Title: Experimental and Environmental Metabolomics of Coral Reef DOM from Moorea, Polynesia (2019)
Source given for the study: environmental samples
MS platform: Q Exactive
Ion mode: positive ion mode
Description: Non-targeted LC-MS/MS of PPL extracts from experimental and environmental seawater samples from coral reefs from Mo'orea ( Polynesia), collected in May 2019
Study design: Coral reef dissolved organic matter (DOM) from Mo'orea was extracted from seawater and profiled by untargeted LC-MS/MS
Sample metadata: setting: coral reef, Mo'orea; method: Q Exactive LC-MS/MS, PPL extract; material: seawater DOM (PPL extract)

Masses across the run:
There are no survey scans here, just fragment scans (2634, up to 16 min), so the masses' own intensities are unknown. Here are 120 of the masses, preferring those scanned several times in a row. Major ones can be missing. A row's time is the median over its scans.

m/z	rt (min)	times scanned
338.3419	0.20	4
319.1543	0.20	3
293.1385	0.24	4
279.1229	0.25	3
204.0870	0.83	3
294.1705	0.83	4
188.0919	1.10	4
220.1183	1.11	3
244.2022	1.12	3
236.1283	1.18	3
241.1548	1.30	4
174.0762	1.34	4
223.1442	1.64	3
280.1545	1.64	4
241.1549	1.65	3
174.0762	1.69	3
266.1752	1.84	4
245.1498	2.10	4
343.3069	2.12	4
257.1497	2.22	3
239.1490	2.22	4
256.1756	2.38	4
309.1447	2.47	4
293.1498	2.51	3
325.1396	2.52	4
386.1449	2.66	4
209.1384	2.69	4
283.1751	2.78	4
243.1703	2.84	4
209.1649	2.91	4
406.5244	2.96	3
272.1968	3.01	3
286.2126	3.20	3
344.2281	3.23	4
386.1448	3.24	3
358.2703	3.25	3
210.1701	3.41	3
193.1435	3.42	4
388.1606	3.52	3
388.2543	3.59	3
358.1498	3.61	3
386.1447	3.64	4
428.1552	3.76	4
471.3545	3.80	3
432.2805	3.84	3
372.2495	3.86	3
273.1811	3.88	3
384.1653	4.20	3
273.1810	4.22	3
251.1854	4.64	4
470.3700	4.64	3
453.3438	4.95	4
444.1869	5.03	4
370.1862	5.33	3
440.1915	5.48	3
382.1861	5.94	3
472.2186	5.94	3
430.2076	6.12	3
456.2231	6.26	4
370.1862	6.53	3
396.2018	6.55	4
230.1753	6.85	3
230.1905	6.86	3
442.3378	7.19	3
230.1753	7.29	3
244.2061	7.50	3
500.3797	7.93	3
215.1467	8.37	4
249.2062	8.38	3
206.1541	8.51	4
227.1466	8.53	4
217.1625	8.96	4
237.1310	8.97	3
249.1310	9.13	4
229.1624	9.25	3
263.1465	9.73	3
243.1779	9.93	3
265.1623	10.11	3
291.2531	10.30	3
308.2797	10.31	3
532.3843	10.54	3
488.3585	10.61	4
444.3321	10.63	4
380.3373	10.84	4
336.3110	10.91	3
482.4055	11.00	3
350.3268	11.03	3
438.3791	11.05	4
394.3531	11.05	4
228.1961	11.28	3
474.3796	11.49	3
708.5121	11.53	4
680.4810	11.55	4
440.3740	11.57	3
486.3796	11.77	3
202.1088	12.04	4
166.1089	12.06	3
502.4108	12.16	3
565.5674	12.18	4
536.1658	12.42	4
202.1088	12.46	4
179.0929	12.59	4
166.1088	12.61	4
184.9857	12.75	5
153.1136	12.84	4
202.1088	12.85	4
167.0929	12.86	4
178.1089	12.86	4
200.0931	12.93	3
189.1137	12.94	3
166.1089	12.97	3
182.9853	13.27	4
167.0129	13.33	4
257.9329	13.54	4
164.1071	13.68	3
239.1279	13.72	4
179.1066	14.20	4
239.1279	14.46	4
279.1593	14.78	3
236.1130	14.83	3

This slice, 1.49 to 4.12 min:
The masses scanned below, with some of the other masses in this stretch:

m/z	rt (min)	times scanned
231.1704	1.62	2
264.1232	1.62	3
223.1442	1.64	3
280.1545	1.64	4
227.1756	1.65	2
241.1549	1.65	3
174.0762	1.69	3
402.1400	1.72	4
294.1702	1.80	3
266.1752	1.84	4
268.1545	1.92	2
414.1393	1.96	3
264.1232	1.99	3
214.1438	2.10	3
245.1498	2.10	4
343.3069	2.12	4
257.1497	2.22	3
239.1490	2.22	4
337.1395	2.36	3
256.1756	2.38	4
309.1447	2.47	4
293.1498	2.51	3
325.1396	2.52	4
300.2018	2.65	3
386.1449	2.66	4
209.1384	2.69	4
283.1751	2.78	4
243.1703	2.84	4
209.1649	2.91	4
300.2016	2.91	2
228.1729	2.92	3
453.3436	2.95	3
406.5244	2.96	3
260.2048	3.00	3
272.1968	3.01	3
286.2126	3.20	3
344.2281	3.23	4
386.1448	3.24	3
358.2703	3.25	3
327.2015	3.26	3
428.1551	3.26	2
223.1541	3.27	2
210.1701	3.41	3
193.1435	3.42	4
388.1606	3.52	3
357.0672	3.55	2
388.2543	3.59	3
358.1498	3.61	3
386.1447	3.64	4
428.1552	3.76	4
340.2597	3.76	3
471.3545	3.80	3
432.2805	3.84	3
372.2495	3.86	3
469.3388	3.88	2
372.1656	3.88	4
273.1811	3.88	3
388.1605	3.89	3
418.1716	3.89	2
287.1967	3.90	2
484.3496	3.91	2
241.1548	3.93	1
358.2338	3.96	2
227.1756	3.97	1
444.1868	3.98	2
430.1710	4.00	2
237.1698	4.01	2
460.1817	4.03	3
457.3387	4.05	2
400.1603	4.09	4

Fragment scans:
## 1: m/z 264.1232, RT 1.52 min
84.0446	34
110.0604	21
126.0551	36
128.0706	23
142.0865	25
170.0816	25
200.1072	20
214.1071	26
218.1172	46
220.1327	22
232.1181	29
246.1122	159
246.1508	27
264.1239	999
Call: Composition C14H18NO4+; not identified further.
Annotated peaks: m/z 264.1239 C14H18NO4+ (precursor); m/z 246.1122 C14H16NO3+ (loss of H2O); m/z 220.1327 C13H18NO2+ (loss of CO2); m/z 218.1172 C13H16NO2+ (loss of CH2O2); m/z 214.1071 C10H16NO4+ (loss of C4H2); m/z 200.1072 C13H14NO+ (loss of CH2O2 + H2O); m/z 170.0816 C8H12NO3+ (loss of C6H6O); m/z 142.0865 C7H12NO2+ (loss of C7H6O2); m/z 128.0706 C6H10NO2+ (loss of C8H8O2); m/z 126.0551 C6H8NO2+ (loss of C8H10O2); m/z 110.0604 C6H8NO+ (loss of C8H10O3); m/z 84.0446 C4H6NO+ (loss of C10H12O3)

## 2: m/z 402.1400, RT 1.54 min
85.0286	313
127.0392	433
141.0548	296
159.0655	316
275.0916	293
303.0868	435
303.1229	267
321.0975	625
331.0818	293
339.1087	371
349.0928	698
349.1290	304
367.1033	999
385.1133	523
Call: C17H24NO10+; most likely C17H20O10 as [M+NH4]+. No structure assigned.
Annotated peaks: m/z 385.1133 C17H21O10+ (loss of NH3); m/z 367.1033 C17H19O9+ (loss of H2O + NH3); m/z 349.0928 C17H17O8+ (loss of 2 H2O + NH3); m/z 339.1087 C16H19O8+ (loss of CH5NO2); m/z 331.0818 C17H15O7+; m/z 321.0975 C16H17O7+; m/z 303.0868 C16H15O6+; m/z 275.0916 C15H15O5+; m/z 159.0655 C7H11O4+; m/z 141.0548 C7H9O3+; m/z 127.0392 C6H7O3+; m/z 85.0286 C4H5O2+

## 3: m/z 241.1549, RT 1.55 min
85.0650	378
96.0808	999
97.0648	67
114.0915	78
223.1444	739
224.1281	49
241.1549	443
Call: Composition C12H21N2O3+; not identified further.
Annotated peaks: m/z 241.1549 C12H21N2O3+ (precursor); m/z 224.1281 C12H18NO3+ (loss of NH3); m/z 223.1444 C12H19N2O2+ (loss of H2O); m/z 114.0915 C6H12NO+ (loss of C6H9NO2); m/z 97.0648 C6H9O+ (loss of C6H12N2O2); m/z 96.0808 C6H10N+ (loss of C6H11NO3); m/z 85.0650 C5H9O+ (loss of C7H12N2O2)

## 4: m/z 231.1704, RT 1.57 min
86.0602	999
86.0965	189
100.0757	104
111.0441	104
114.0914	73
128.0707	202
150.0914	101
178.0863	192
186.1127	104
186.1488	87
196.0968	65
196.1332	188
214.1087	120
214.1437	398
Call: C11H23N2O3+; most likely C11H22N2O3 as [M+H]+. No structure assigned.
Annotated peaks: m/z 214.1437 C11H20NO3+ (loss of NH3); m/z 196.1332 C11H18NO2+ (loss of H2O + NH3); m/z 186.1488 C10H20NO2+ (loss of CH3NO); m/z 186.1127 C9H16NO3+ (loss of C2H7N); m/z 150.0914 C9H12NO+; m/z 128.0707 C6H10NO2+ (loss of C5H13NO); m/z 114.0914 C6H12NO+ (loss of C5H11NO2); m/z 111.0441 C6H7O2+; m/z 100.0757 C5H10NO+ (loss of C6H13NO2); m/z 86.0965 C5H12N+ (loss of C6H11NO3); m/z 86.0602 C4H8NO+ (loss of C7H15NO2)

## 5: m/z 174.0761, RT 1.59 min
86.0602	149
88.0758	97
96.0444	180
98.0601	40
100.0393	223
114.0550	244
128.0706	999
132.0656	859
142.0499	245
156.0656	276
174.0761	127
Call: Composition C7H12NO4+; not identified further.
Annotated peaks: m/z 174.0761 C7H12NO4+ (precursor); m/z 156.0656 C7H10NO3+ (loss of H2O); m/z 142.0499 C6H8NO3+ (loss of CH4O); m/z 132.0656 C5H10NO3+ (loss of C2H2O); m/z 128.0706 C6H10NO2+ (loss of CH2O2); m/z 114.0550 C5H8NO2+ (loss of C2H4O2); m/z 100.0393 C4H6NO2+ (loss of C3H6O2); m/z 98.0601 C5H8NO+ (loss of C2H4O3); m/z 96.0444 C5H6NO+ (loss of C2H6O3); m/z 88.0758 C4H10NO+ (loss of C3H2O3); m/z 86.0602 C4H8NO+ (loss of C3H4O3)

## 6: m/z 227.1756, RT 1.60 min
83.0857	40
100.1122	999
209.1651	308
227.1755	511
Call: Composition C12H23N2O2+; not identified further.
Annotated peaks: m/z 227.1755 C12H23N2O2+ (precursor); m/z 209.1651 C12H21N2O+ (loss of H2O); m/z 100.1122 C6H14N+ (loss of C6H9NO2); m/z 83.0857 C6H11+ (loss of C6H12N2O2)

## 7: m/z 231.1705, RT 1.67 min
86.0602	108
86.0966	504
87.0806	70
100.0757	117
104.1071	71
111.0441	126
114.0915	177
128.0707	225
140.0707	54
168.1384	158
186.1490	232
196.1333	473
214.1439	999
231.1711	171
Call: C11H23N2O3+; most likely C11H22N2O3 as [M+H]+. No structure assigned. Likely class: Fatty Acyls.
Structure candidates for C11H22N2O3 [M+H]+, most likely first: NC(=O)CCCCC(=O)NCCCCCO (in silico): 14%; none of these: 86%
Annotated peaks: m/z 231.1711 C11H23N2O3+ (precursor); m/z 214.1439 C11H20NO3+ (loss of NH3); m/z 196.1333 C11H18NO2+ (loss of H2O + NH3); m/z 186.1490 C10H20NO2+ (loss of CH3NO); m/z 168.1384 C10H18NO+ (loss of CH5NO2); m/z 128.0707 C6H10NO2+ (loss of C5H13NO); m/z 114.0915 C6H12NO+ (loss of C5H11NO2); m/z 111.0441 C6H7O2+; m/z 104.1071 C5H14NO+ (loss of C6H9NO2); m/z 100.0757 C5H10NO+ (loss of C6H13NO2); m/z 87.0806 C5H11O+ (loss of C6H12N2O2); m/z 86.0966 C5H12N+ (loss of C6H11NO3); m/z 86.0602 C4H8NO+ (loss of C7H15NO2)

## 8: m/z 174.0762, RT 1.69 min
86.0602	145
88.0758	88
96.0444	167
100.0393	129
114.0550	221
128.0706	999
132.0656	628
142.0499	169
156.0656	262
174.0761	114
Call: C7H12NO4+; most likely C7H11NO4 as [M+H]+. No structure assigned. Likely class: Carboxylic acids and derivatives.
Annotated peaks: m/z 174.0761 C7H12NO4+ (precursor); m/z 156.0656 C7H10NO3+ (loss of H2O); m/z 142.0499 C6H8NO3+ (loss of CH4O); m/z 132.0656 C5H10NO3+ (loss of C2H2O); m/z 128.0706 C6H10NO2+ (loss of CH2O2); m/z 114.0550 C5H8NO2+ (loss of C2H4O2); m/z 100.0393 C4H6NO2+ (loss of C3H6O2); m/z 96.0444 C5H6NO+ (loss of C2H6O3); m/z 88.0758 C4H10NO+ (loss of C3H2O3); m/z 86.0602 C4H8NO+ (loss of C3H4O3)

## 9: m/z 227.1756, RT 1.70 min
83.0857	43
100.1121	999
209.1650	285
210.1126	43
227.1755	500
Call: Composition C12H23N2O2+; not identified further.
Annotated peaks: m/z 227.1755 C12H23N2O2+ (precursor); m/z 209.1650 C12H21N2O+ (loss of H2O); m/z 100.1121 C6H14N+ (loss of C6H9NO2); m/z 83.0857 C6H11+ (loss of C6H12N2O2)

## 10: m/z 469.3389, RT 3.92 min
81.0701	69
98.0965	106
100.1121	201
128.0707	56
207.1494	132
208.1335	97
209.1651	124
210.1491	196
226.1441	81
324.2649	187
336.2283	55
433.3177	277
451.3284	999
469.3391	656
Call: C24H45N4O5+; most likely C24H44N4O5 as [M+H]+. No structure assigned. Likely class: Lactams.
Annotated peaks: m/z 469.3391 C24H45N4O5+ (precursor); m/z 451.3284 C24H43N4O4+ (loss of H2O); m/z 433.3177 C24H41N4O3+ (loss of 2 H2O); m/z 336.2283 C18H30N3O3+ (loss of C6H15NO2); m/z 324.2649 C18H34N3O2+ (loss of C6H11NO3); m/z 226.1441 C12H20NO3+; m/z 210.1491 C12H20NO2+; m/z 209.1651 C12H21N2O+; m/z 208.1335 C12H18NO2+; m/z 207.1494 C12H19N2O+; m/z 128.0707 C6H10NO2+; m/z 100.1121 C6H14N+; m/z 98.0965 C6H12N+; m/z 81.0701 C6H9+

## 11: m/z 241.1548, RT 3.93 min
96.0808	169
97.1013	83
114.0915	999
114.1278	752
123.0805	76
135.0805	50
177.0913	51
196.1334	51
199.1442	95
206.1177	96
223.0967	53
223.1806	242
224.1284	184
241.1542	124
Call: Composition C12H21N2O3+; not identified further.
Annotated peaks: m/z 241.1542 C12H21N2O3+ (precursor); m/z 224.1284 C12H18NO3+ (loss of NH3); m/z 206.1177 C12H16NO2+ (loss of H2O + NH3); m/z 199.1442 C10H19N2O2+ (loss of C2H2O); m/z 196.1334 C11H18NO2+ (loss of CH3NO); m/z 177.0913 C11H13O2+; m/z 135.0805 C9H11O+ (loss of C3H10N2O2); m/z 123.0805 C8H11O+ (loss of C4H10N2O2); m/z 114.1278 C7H16N+ (loss of C5H5NO3); m/z 114.0915 C6H12NO+ (loss of C6H9NO2); m/z 97.1013 C7H13+ (loss of C5H8N2O3); m/z 96.0808 C6H10N+ (loss of C6H11NO3)

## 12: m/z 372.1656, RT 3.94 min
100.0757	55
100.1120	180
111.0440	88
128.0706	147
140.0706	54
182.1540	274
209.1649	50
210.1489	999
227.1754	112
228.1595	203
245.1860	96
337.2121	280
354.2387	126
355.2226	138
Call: Composition C17H26NO8+; not identified further.
Annotated peaks: m/z 228.1595 C12H22NO3+ (loss of C5H4O5); m/z 210.1489 C12H20NO2+ (loss of C5H6O6); m/z 182.1540 C11H20NO+ (loss of C6H6O7); m/z 111.0440 C6H7O2+

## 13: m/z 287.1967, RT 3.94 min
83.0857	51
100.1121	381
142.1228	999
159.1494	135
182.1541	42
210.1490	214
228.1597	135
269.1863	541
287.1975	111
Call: C14H27N2O4+; most likely C14H26N2O4 as [M+H]+. No structure assigned. Likely class: Fatty Acyls.
Structure candidates for C14H26N2O4 [M+H]+, most likely first: CC(=O)NCCCCCCNC(=O)CCCCC(=O)O (in silico): 17%; none of these: 83%
Annotated peaks: m/z 287.1975 C14H27N2O4+ (precursor); m/z 269.1863 C14H25N2O3+ (loss of H2O); m/z 228.1597 C12H22NO3+ (loss of C2H5NO); m/z 210.1490 C12H20NO2+ (loss of C2H7NO2); m/z 182.1541 C11H20NO+ (loss of C3H7NO3); m/z 159.1494 C8H19N2O+ (loss of C6H8O3); m/z 142.1228 C8H16NO+ (loss of C6H11NO3); m/z 100.1121 C6H14N+ (loss of C8H13NO4); m/z 83.0857 C6H11+

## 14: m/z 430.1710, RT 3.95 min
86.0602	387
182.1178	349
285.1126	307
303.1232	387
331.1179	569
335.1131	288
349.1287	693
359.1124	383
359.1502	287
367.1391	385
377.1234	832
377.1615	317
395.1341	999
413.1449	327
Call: Composition C19H28NO10+; not identified further.
Annotated peaks: m/z 413.1449 C19H25O10+ (loss of NH3); m/z 395.1341 C19H23O9+ (loss of H2O + NH3); m/z 377.1234 C19H21O8+ (loss of 2 H2O + NH3); m/z 367.1391 C18H23O8+ (loss of CH5NO2); m/z 359.1124 C19H19O7+; m/z 349.1287 C18H21O7+; m/z 335.1131 C17H19O7+; m/z 331.1179 C18H19O6+; m/z 303.1232 C17H19O5+; m/z 285.1126 C17H17O4+; m/z 182.1178 C10H16NO2+

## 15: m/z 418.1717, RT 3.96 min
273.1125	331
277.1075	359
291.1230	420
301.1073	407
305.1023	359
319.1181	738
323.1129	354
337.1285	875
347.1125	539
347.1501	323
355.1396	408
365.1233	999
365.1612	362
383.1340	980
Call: C18H28NO10+; most likely C18H24O10 as [M+NH4]+. No structure assigned.
Annotated peaks: m/z 383.1340 C18H23O9+ (loss of H2O + NH3); m/z 365.1233 C18H21O8+ (loss of 2 H2O + NH3); m/z 355.1396 C17H23O8+ (loss of CH5NO2); m/z 347.1125 C18H19O7+; m/z 337.1285 C17H21O7+; m/z 323.1129 C16H19O7+; m/z 319.1181 C17H19O6+; m/z 305.1023 C16H17O6+; m/z 301.1073 C17H17O5+; m/z 291.1230 C16H19O5+; m/z 277.1075 C15H17O5+; m/z 273.1125 C16H17O4+

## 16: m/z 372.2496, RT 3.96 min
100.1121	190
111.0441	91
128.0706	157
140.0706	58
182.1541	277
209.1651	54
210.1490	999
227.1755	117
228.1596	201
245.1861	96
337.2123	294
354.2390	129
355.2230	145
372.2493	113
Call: C18H34N3O5+; most likely C18H33N3O5 as [M+H]+. No structure assigned. Likely class: Fatty Acyls.
Annotated peaks: m/z 372.2493 C18H34N3O5+ (precursor); m/z 355.2230 C18H31N2O5+ (loss of NH3); m/z 354.2390 C18H32N3O4+ (loss of H2O); m/z 337.2123 C18H29N2O4+ (loss of H2O + NH3); m/z 245.1861 C12H25N2O3+ (loss of C6H9NO2); m/z 228.1596 C12H22NO3+ (loss of C6H12N2O2); m/z 227.1755 C12H23N2O2+ (loss of C6H11NO3); m/z 210.1490 C12H20NO2+ (loss of C6H14N2O3); m/z 209.1651 C12H21N2O+ (loss of C6H13NO4); m/z 182.1541 C11H20NO+ (loss of C7H14N2O4); m/z 140.0706 C7H10NO2+; m/z 128.0706 C6H10NO2+; m/z 111.0441 C6H7O2+; m/z 100.1121 C6H14N+

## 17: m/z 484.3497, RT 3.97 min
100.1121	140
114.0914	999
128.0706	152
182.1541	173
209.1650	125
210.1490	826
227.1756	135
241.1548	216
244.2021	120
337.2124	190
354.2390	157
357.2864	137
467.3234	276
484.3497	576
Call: C24H46N5O5+; most likely C24H45N5O5 as [M+H]+. No structure assigned.
Annotated peaks: m/z 484.3497 C24H46N5O5+ (precursor); m/z 467.3234 C24H43N4O5+ (loss of NH3); m/z 357.2864 C18H37N4O3+ (loss of C6H9NO2); m/z 354.2390 C18H32N3O4+ (loss of C6H14N2O); m/z 337.2124 C18H29N2O4+ (loss of C6H17N3O); m/z 244.2021 C12H26N3O2+; m/z 241.1548 C12H21N2O3+; m/z 227.1756 C12H23N2O2+; m/z 210.1490 C12H20NO2+; m/z 209.1650 C12H21N2O+; m/z 182.1541 C11H20NO+; m/z 128.0706 C6H10NO2+; m/z 114.0914 C6H12NO+; m/z 100.1121 C6H14N+

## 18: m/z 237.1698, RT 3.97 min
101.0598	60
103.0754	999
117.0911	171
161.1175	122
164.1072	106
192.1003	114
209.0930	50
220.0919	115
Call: C11H25O5+; most likely C11H24O5 as [M+H]+. No structure assigned. Likely class: Organooxygen compounds.
Annotated peaks: m/z 161.1175 C8H17O3+ (loss of C3H8O2); m/z 117.0911 C6H13O2+ (loss of C5H12O3); m/z 103.0754 C5H11O2+ (loss of C6H14O3); m/z 101.0598 C5H9O2+

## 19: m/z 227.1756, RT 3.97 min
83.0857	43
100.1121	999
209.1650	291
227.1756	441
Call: Composition C12H23N2O2+; not identified further. May be an in-source fragment.
Annotated peaks: m/z 227.1756 C12H23N2O2+ (precursor); m/z 209.1650 C12H21N2O+ (loss of H2O); m/z 100.1121 C6H14N+ (loss of C6H9NO2); m/z 83.0857 C6H11+ (loss of C6H12N2O2)

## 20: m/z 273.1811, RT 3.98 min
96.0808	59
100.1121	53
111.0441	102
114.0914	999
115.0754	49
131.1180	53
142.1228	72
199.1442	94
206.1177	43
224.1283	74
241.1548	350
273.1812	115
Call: Composition C13H25N2O4+; not identified further. Likely class: Fatty Acyls.
Annotated peaks: m/z 273.1812 C13H25N2O4+ (precursor); m/z 241.1548 C12H21N2O3+ (loss of CH4O); m/z 224.1283 C12H18NO3+; m/z 206.1177 C12H16NO2+; m/z 199.1442 C10H19N2O2+ (loss of C3H6O2); m/z 142.1228 C8H16NO+ (loss of C5H9NO3); m/z 131.1180 C6H15N2O+ (loss of C7H10O3); m/z 115.0754 C6H11O2+ (loss of C7H14N2O2); m/z 114.0914 C6H12NO+ (loss of C7H13NO3); m/z 111.0441 C6H7O2+ (loss of C7H18N2O2); m/z 100.1121 C6H14N+ (loss of C7H11NO4); m/z 96.0808 C6H10N+ (loss of C7H15NO4)

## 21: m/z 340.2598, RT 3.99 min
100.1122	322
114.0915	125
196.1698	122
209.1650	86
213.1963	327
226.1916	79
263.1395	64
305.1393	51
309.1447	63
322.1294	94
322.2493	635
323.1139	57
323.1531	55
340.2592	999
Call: C18H34N3O3+; most likely C18H33N3O3 as [M+H]+. No structure assigned. Likely class: Lactams.
Structure candidates for C18H33N3O3 [M+H]+, most likely first: O=C1CCCCCNC(=O)CCCCC(=O)NCCCCCCN1 (in silico): 17%; O=C1CCCCCNC(=O)CCCCCNC(=O)CCCCCN1: 12%; none of these: 71%
Annotated peaks: m/z 340.2592 C18H34N3O3+ (precursor); m/z 322.2493 C18H32N3O2+ (loss of H2O); m/z 226.1916 C12H24N3O+ (loss of C6H10O2); m/z 213.1963 C12H25N2O+ (loss of C6H9NO2); m/z 209.1650 C12H21N2O+ (loss of C6H13NO2); m/z 196.1698 C12H22NO+ (loss of C6H12N2O2); m/z 114.0915 C6H12NO+; m/z 100.1122 C6H14N+

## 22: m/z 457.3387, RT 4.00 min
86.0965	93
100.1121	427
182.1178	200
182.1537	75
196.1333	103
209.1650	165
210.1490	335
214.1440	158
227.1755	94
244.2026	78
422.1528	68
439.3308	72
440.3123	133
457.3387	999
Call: C23H45N4O5+; most likely C23H44N4O5 as [M+H]+. No structure assigned.
Annotated peaks: m/z 457.3387 C23H45N4O5+ (precursor); m/z 440.3123 C23H42N3O5+ (loss of NH3); m/z 244.2026 C12H26N3O2+; m/z 227.1755 C12H23N2O2+; m/z 214.1440 C11H20NO3+; m/z 210.1490 C12H20NO2+; m/z 209.1650 C12H21N2O+; m/z 196.1333 C11H18NO2+; m/z 182.1537 C11H20NO+; m/z 182.1178 C10H16NO2+; m/z 100.1121 C6H14N+; m/z 86.0965 C5H12N+

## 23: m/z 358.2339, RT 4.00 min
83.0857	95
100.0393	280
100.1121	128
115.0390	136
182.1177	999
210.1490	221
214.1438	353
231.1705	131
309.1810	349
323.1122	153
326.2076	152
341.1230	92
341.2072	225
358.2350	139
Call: C17H32N3O5+; most likely C17H31N3O5 as [M+H]+. No structure assigned.
Annotated peaks: m/z 358.2350 C17H32N3O5+ (precursor); m/z 341.2072 C17H29N2O5+ (loss of NH3); m/z 326.2076 C16H28N3O4+ (loss of CH4O); m/z 309.1810 C16H25N2O4+; m/z 231.1705 C11H23N2O3+ (loss of C6H9NO2); m/z 214.1438 C11H20NO3+ (loss of C6H12N2O2); m/z 210.1490 C12H20NO2+ (loss of C5H12N2O3); m/z 182.1177 C10H16NO2+ (loss of C7H16N2O3); m/z 115.0390 C5H7O3+; m/z 100.1121 C6H14N+; m/z 100.0393 C4H6NO2+; m/z 83.0857 C6H11+

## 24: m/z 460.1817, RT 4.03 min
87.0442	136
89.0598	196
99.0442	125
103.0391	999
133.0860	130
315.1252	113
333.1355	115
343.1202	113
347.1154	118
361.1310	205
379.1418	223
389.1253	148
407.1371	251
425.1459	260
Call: C20H30NO11+; most likely C20H26O11 as [M+NH4]+. No structure assigned.
Annotated peaks: m/z 425.1459 C20H25O10+ (loss of H2O + NH3); m/z 133.0860 C6H13O3+; m/z 103.0391 C4H7O3+; m/z 99.0442 C5H7O2+; m/z 89.0598 C4H9O2+; m/z 87.0442 C4H7O2+

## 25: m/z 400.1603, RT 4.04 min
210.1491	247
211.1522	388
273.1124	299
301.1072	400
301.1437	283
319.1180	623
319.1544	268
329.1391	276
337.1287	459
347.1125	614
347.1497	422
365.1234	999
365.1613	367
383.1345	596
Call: Composition C18H26NO9+; not identified further.
Annotated peaks: m/z 383.1345 C18H23O9+ (loss of NH3); m/z 365.1234 C18H21O8+ (loss of H2O + NH3); m/z 347.1125 C18H19O7+ (loss of 2 H2O + NH3); m/z 337.1287 C17H21O7+ (loss of CH5NO2); m/z 319.1180 C17H19O6+; m/z 301.1072 C17H17O5+; m/z 273.1124 C16H17O4+; m/z 210.1491 C12H20NO2+ (loss of C6H6O7)

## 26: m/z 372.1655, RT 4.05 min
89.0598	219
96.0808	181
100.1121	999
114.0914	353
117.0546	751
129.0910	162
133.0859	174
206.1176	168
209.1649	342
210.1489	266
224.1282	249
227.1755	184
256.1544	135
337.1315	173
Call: Composition C17H26NO8+; not identified further.
Annotated peaks: m/z 256.1544 C13H22NO4+ (loss of C4H4O4); m/z 224.1282 C12H18NO3+ (loss of C5H8O5); m/z 210.1489 C12H20NO2+ (loss of C5H6O6); m/z 206.1176 C12H16NO2+ (loss of C5H10O6); m/z 133.0859 C6H13O3+; m/z 129.0910 C7H13O2+; m/z 117.0546 C5H9O3+; m/z 89.0598 C4H9O2+

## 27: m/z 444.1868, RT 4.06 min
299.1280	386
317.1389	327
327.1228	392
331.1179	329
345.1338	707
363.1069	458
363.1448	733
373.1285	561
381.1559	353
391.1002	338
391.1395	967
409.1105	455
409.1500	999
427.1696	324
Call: C20H30NO10+; most likely C20H26O10 as [M+NH4]+. No structure assigned.
Annotated peaks: m/z 409.1500 C20H25O9+ (loss of H2O + NH3); m/z 391.1395 C20H23O8+ (loss of 2 H2O + NH3); m/z 381.1559 C19H25O8+ (loss of CH5NO2); m/z 373.1285 C20H21O7+; m/z 363.1448 C19H23O7+; m/z 363.1069 C18H19O8+; m/z 345.1338 C19H21O6+; m/z 331.1179 C18H19O6+; m/z 327.1228 C19H19O5+; m/z 317.1389 C18H21O5+; m/z 299.1280 C18H19O4+

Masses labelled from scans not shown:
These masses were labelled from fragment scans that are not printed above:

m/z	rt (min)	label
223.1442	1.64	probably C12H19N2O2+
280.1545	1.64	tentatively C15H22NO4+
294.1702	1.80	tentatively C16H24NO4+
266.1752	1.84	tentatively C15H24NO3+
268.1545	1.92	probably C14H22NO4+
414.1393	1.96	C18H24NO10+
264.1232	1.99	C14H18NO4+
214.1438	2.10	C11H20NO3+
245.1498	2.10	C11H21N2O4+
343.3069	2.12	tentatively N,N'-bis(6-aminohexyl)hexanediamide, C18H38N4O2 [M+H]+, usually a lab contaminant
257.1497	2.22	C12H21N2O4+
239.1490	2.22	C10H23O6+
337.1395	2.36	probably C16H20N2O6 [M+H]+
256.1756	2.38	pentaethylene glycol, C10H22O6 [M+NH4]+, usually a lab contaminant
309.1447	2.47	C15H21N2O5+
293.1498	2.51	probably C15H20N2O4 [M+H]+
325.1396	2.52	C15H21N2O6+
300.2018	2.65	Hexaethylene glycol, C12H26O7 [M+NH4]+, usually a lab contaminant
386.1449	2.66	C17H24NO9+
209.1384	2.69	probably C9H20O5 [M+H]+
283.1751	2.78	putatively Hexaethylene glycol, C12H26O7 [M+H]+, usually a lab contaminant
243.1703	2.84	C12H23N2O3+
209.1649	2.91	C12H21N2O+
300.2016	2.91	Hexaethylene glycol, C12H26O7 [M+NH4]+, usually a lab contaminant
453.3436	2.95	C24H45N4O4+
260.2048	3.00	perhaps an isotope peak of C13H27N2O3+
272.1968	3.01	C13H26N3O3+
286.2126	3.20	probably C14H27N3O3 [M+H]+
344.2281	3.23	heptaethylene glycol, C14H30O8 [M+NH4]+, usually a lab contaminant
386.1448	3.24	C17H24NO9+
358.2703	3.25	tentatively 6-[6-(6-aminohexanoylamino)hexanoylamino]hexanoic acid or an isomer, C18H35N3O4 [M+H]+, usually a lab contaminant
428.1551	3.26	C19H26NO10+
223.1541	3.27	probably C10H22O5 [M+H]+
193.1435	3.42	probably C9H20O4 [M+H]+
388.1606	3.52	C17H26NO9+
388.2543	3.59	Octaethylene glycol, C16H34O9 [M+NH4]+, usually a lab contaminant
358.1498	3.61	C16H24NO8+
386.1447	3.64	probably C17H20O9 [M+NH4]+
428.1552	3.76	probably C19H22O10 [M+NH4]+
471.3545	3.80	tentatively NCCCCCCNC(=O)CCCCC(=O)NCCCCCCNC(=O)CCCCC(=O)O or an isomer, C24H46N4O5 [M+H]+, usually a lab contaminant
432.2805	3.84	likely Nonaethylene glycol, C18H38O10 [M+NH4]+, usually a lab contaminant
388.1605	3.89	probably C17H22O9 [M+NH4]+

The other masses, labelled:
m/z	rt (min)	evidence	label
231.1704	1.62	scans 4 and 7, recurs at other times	probably C11H22N2O3 [M+H]+ (perhaps background, or a peak's tail)
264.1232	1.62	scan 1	C14H18NO4+
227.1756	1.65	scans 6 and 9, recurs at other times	C12H23N2O2+ (perhaps background, or a peak's tail)
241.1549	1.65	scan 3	C12H21N2O3+
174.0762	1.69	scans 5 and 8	probably C7H11NO4 [M+H]+
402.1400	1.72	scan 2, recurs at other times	probably C17H20O10 [M+NH4]+ (perhaps background, or a peak's tail)
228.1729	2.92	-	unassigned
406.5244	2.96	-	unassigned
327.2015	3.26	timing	probably [M+H]+ of the molecule that gives 344.2281 (heptaethylene glycol), usually a lab contaminant
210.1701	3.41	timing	probably [M+NH4]+ of the molecule that gives 193.1435 (C9H20O4)
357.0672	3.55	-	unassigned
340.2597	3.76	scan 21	probably C18H33N3O3 [M+H]+
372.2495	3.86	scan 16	probably C18H33N3O5 [M+H]+
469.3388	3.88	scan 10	probably C24H44N4O5 [M+H]+
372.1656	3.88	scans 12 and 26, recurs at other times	C17H26NO8+ (perhaps background, or a peak's tail)
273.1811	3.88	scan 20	C13H25N2O4+
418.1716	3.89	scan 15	probably C18H24O10 [M+NH4]+
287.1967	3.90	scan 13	probably C14H26N2O4 [M+H]+
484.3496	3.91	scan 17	probably C24H45N5O5 [M+H]+
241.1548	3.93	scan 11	C12H21N2O3+
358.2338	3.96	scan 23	probably C17H31N3O5 [M+H]+
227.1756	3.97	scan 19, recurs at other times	C12H23N2O2+ (perhaps background, or a peak's tail)
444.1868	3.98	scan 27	probably C20H26O10 [M+NH4]+
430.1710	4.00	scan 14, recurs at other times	C19H28NO10+ (perhaps background, or a peak's tail)
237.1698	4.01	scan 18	probably C11H24O5 [M+H]+
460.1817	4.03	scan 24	probably C20H26O11 [M+NH4]+
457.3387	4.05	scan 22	probably C23H44N4O5 [M+H]+
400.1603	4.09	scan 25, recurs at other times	C18H26NO9+ (perhaps background, or a peak's tail)

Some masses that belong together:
- At 3.23 min, 2 masses probably come from one molecule, heptaethylene glycol (C14H30O8), usually a lab contaminant: 344.2281 [M+NH4]+ and 327.2015 [M+H]+.
- At 3.42 min, 2 masses probably come from one molecule, C9H20O4: 193.1435 [M+H]+ and 210.1701 [M+NH4]+.